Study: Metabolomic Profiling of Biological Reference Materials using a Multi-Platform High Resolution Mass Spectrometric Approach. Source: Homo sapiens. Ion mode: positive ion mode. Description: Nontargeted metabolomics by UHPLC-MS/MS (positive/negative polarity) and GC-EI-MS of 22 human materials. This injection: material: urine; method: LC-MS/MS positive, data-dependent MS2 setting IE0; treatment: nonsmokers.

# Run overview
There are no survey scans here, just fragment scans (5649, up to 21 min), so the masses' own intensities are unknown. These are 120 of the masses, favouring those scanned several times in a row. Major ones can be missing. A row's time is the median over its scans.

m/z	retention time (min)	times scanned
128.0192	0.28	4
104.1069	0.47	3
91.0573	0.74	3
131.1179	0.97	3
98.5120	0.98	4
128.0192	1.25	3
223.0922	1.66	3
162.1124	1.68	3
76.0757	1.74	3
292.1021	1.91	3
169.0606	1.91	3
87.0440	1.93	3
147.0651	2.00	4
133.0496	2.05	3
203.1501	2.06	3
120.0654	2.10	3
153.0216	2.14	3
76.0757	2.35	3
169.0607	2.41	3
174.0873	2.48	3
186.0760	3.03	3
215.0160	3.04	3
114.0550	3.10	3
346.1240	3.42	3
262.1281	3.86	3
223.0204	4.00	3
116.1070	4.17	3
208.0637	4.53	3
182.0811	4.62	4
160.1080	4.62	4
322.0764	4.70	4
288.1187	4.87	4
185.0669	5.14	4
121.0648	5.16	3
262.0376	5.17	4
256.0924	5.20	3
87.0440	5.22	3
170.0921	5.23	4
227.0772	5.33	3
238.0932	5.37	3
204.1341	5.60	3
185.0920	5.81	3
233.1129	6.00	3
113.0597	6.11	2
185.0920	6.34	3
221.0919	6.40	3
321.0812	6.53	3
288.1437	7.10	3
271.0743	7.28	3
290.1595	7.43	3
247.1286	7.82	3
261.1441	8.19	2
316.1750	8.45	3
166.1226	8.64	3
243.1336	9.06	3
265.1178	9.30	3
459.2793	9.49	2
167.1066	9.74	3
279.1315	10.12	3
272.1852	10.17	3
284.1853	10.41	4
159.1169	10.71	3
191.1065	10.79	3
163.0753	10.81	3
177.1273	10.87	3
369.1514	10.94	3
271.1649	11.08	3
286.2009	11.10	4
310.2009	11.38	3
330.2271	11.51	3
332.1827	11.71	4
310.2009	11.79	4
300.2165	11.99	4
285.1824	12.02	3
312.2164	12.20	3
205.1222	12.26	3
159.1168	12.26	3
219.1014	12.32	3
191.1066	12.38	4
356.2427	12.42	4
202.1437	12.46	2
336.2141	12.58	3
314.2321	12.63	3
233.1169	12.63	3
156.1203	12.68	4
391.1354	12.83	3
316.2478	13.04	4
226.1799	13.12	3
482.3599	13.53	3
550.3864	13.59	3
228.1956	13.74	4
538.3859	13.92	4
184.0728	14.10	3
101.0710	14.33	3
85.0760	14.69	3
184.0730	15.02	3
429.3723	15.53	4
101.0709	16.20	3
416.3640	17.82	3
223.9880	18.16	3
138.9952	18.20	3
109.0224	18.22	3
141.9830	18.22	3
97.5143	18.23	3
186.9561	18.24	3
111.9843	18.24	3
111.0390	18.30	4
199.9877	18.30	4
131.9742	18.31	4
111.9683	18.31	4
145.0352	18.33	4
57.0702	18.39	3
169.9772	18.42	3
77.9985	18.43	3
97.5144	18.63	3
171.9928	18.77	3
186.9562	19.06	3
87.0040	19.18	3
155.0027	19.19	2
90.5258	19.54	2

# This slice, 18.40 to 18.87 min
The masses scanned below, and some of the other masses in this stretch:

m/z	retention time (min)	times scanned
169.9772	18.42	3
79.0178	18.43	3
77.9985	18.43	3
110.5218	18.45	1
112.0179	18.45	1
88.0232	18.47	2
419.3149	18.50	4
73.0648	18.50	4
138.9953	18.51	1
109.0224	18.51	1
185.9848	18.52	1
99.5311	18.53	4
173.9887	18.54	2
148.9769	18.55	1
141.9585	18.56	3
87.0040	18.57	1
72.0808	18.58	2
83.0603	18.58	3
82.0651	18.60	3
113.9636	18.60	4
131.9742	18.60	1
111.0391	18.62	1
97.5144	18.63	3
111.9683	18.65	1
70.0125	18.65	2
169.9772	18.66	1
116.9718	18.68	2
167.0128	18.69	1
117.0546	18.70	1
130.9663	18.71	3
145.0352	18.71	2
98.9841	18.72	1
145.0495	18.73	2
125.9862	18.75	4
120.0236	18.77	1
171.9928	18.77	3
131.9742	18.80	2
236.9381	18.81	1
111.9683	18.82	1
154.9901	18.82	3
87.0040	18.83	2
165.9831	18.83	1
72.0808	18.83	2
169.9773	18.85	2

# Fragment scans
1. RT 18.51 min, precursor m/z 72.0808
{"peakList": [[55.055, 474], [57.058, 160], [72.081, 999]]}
C4H10N+; most likely C4H9N as [M+H]+. No structure assigned. Estimated probability 0.92.
Annotated peaks:
72.081 = C4H10N+ (precursor)
55.055 = C4H7+
Candidates, with the chance of each:
Pyrrolidine, C1CCNC1 as [M+H]+ (0.25)
1-amino-2-methylpropan-2-ol, CC(C)(O)CN as [M+H-H2O]+ (0.05)
not listed (0.70)

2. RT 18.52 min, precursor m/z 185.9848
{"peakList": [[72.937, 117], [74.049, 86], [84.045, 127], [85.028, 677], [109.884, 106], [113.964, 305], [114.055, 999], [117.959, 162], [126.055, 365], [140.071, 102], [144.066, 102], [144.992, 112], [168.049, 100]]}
No annotation.

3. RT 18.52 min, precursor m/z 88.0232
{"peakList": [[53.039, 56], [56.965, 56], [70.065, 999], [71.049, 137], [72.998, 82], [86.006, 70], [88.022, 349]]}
Unknown.

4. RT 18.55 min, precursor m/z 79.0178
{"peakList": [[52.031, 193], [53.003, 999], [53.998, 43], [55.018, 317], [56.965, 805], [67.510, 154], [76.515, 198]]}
Ion formula C5H3O+; adduct and structure open. Possibly formed in the source.

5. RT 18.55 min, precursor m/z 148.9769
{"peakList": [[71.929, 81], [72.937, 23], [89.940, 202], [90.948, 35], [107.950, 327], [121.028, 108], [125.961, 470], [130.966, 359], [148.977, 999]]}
Reads as inorganic or metal-containing ion. Estimated probability 0.80.

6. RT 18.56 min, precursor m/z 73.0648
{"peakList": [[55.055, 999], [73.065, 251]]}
C4H9O+; most likely C4H8O as [M+H]+. No structure assigned. Estimated probability 0.95.
Annotated peaks:
73.065 = C4H9O+ (precursor)
55.055 = C4H7+
Candidates for C4H8O [M+H]+, with the chance of each:
Butanone, CCC(C)=O (0.41)
2-methylpropanal, CC(C)C=O (0.11)
not listed (0.48)

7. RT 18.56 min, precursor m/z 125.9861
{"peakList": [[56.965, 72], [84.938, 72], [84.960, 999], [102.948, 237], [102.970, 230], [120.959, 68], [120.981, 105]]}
Reads as inorganic or metal-containing ion. Estimated probability 0.80.

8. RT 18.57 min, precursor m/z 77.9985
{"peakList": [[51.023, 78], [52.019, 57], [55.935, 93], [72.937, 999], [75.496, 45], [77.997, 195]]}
Reads as inorganic or metal-containing ion. Estimated probability 0.80.

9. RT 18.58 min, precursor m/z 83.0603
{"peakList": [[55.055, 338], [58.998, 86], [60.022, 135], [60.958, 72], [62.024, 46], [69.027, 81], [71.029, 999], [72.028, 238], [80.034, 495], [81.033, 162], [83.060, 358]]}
C4H7N2+; most likely C4H6N2 as [M+H]+. No structure assigned. Some main peaks are unassigned, so the spectrum may be mixed.

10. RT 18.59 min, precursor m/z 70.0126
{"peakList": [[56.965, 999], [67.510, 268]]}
Reads as inorganic or metal-containing ion. This scan alone may not settle the call. Estimated probability 0.78.

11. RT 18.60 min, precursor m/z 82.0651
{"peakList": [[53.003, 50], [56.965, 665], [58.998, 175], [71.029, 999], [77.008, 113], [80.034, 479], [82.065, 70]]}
Ion formula C5H8N+; adduct and structure open. Another ion of the same compound would help confirm this. Some main peaks are unassigned, so the spectrum may be mixed.

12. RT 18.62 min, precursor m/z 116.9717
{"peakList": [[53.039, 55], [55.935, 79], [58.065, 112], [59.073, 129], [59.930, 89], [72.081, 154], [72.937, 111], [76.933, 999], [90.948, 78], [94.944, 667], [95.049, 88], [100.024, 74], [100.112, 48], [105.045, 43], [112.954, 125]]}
Reads as inorganic or metal-containing ion. Estimated probability 0.80.

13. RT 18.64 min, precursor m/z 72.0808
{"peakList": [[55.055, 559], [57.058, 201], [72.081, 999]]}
C4H10N+; most likely C4H9N as [M+H]+. No structure assigned. Estimated probability 0.92.
Annotated peaks:
72.081 = C4H10N+ (precursor)
55.055 = C4H7+
Candidates, with the chance of each:
Pyrrolidine, C1CCNC1 as [M+H]+ (0.25)
1-amino-2-methylpropan-2-ol, CC(C)(O)CN as [M+H-H2O]+ (0.05)
not listed (0.70)

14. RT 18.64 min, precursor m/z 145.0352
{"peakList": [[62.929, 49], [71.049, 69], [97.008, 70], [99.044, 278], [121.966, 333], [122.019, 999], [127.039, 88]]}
By mass alone: 99.044 C5H7O2+, 71.049 C4H7O+.

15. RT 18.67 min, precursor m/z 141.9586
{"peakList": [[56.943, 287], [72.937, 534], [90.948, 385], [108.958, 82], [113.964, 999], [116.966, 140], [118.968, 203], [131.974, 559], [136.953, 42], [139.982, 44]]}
Reads as inorganic or metal-containing ion. Estimated probability 0.80.

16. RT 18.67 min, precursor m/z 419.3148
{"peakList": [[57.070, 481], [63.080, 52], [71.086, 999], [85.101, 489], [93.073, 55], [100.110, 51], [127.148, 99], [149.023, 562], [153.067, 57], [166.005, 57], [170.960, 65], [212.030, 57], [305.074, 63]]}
C26H43O4+; most likely C26H42O4 as [M+H]+. No structure assigned. Estimated probability 0.95. Class: Benzene and substituted derivatives.
Annotated peaks:
149.023 = C8H5O3+
127.148 = C9H19+
85.101 = C6H13+
71.086 = C5H11+
57.070 = C4H9+

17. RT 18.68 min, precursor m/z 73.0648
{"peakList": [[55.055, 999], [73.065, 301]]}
C4H9O+; most likely C4H8O as [M+H]+. No structure assigned. Estimated probability 0.88.
Annotated peaks:
73.065 = C4H9O+ (precursor)
55.055 = C4H7+
Candidates for C4H8O [M+H]+, with the chance of each:
Butanal, CCCC=O (0.18)
2-methylpropanal, CC(C)C=O (0.09)
Butanone, CCC(C)=O (0.07)
Cyclobutanol, OC1CCC1 (0.05)
Tetrahydrofuran, C1CCOC1 (0.03)
not listed (0.58)

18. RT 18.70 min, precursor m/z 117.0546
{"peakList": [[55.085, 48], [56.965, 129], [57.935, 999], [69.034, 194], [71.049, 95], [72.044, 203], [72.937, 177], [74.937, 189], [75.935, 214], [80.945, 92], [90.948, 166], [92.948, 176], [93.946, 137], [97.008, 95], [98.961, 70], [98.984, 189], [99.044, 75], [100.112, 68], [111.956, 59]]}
C5H9O3+; most likely C5H8O3 as [M+H]+. No structure assigned. Some main peaks are unassigned, so the spectrum may be mixed.

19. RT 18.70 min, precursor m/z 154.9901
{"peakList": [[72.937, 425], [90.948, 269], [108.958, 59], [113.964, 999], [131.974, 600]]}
Reads as inorganic or metal-containing ion. Estimated probability 0.80.

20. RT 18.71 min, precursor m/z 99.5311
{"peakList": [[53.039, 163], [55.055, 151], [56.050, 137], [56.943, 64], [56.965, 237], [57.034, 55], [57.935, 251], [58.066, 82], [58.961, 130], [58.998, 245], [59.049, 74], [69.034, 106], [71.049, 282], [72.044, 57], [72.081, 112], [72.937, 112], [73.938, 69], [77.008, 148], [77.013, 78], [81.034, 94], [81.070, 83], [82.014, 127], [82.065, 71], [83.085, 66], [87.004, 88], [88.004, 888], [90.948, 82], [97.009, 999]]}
No annotation.

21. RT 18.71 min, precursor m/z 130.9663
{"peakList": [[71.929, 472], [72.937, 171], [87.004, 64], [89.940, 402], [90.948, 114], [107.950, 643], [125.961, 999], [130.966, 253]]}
Reads as inorganic or metal-containing ion. Estimated probability 0.80.

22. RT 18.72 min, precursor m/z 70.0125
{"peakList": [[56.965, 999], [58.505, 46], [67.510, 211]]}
Reads as inorganic or metal-containing ion. This scan alone may not settle the call. Estimated probability 0.78.

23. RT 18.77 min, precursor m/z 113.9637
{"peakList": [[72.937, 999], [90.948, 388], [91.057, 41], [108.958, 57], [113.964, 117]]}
Reads as iron adduct ion (FeC2H4NO+). Estimated probability 0.97.

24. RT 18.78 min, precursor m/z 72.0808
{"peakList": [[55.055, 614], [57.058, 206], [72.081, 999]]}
C4H10N+; most likely C4H9N as [M+H]+. No structure assigned. Estimated probability 0.92.
Annotated peaks:
72.081 = C4H10N+ (precursor)
55.055 = C4H7+
Candidates, with the chance of each:
Pyrrolidine, C1CCNC1 as [M+H]+ (0.25)
1-amino-2-methylpropan-2-ol, CC(C)(O)CN as [M+H-H2O]+ (0.05)
not listed (0.70)

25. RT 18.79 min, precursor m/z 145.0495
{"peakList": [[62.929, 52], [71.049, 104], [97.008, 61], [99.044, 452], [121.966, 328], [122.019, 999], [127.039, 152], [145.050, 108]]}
Ion formula C6H9O4+; adduct and structure open. Some main peaks are unassigned, so the spectrum may be mixed.

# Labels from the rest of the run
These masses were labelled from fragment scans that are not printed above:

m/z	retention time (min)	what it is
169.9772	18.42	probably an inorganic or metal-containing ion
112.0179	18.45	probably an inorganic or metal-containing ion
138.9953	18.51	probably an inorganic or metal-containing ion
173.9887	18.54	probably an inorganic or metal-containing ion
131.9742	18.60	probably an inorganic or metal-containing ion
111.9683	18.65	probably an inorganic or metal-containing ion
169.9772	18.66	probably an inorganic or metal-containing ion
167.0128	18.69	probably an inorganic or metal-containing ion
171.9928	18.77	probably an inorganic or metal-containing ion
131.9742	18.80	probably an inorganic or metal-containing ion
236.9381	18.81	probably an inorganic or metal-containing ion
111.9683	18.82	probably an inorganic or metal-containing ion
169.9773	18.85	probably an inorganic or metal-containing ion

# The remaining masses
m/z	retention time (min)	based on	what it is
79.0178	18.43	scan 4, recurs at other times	probably C5H3O+ (perhaps background, or a peak's tail)
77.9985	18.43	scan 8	probably an inorganic or metal-containing ion
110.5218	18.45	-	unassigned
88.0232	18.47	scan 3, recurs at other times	unassigned (perhaps background, or a peak's tail)
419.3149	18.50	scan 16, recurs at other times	probably C26H42O4 [M+H]+ (perhaps background, or a peak's tail)
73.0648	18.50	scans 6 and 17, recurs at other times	probably C4H8O [M+H]+ (perhaps background, or a peak's tail)
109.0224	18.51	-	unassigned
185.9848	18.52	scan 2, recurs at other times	unassigned (perhaps background, or a peak's tail)
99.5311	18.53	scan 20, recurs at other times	unassigned (perhaps background, or a peak's tail)
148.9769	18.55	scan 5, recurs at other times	probably an inorganic or metal-containing ion (perhaps background, or a peak's tail)
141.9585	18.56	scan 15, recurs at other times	probably an inorganic or metal-containing ion (perhaps background, or a peak's tail)
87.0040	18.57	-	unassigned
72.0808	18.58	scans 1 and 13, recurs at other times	probably C4H9N [M+H]+ (perhaps background, or a peak's tail)
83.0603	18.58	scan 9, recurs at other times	probably C4H6N2 [M+H]+ (the spectrum may be mixed) (perhaps background, or a peak's tail)
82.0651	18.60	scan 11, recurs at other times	probably C5H8N+ (the spectrum may be mixed) (perhaps background, or a peak's tail)
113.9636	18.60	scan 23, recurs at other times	probably an iron adduct ion (perhaps background, or a peak's tail)
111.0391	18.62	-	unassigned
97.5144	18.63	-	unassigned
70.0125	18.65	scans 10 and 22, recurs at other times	probably an inorganic or metal-containing ion (perhaps background, or a peak's tail)
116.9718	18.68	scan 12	probably an inorganic or metal-containing ion
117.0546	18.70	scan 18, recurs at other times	probably C5H8O3 [M+H]+ (the spectrum may be mixed) (perhaps background, or a peak's tail)
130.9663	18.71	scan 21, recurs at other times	probably an inorganic or metal-containing ion (perhaps background, or a peak's tail)
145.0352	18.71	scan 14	unassigned
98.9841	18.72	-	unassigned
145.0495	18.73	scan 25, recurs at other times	probably C6H9O4+ (the spectrum may be mixed) (perhaps background, or a peak's tail)
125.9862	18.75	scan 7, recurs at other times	probably an inorganic or metal-containing ion (perhaps background, or a peak's tail)
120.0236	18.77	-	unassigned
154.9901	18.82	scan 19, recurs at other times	probably an inorganic or metal-containing ion (perhaps background, or a peak's tail)
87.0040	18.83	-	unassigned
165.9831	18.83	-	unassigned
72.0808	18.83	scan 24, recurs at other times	probably C4H9N [M+H]+ (perhaps background, or a peak's tail)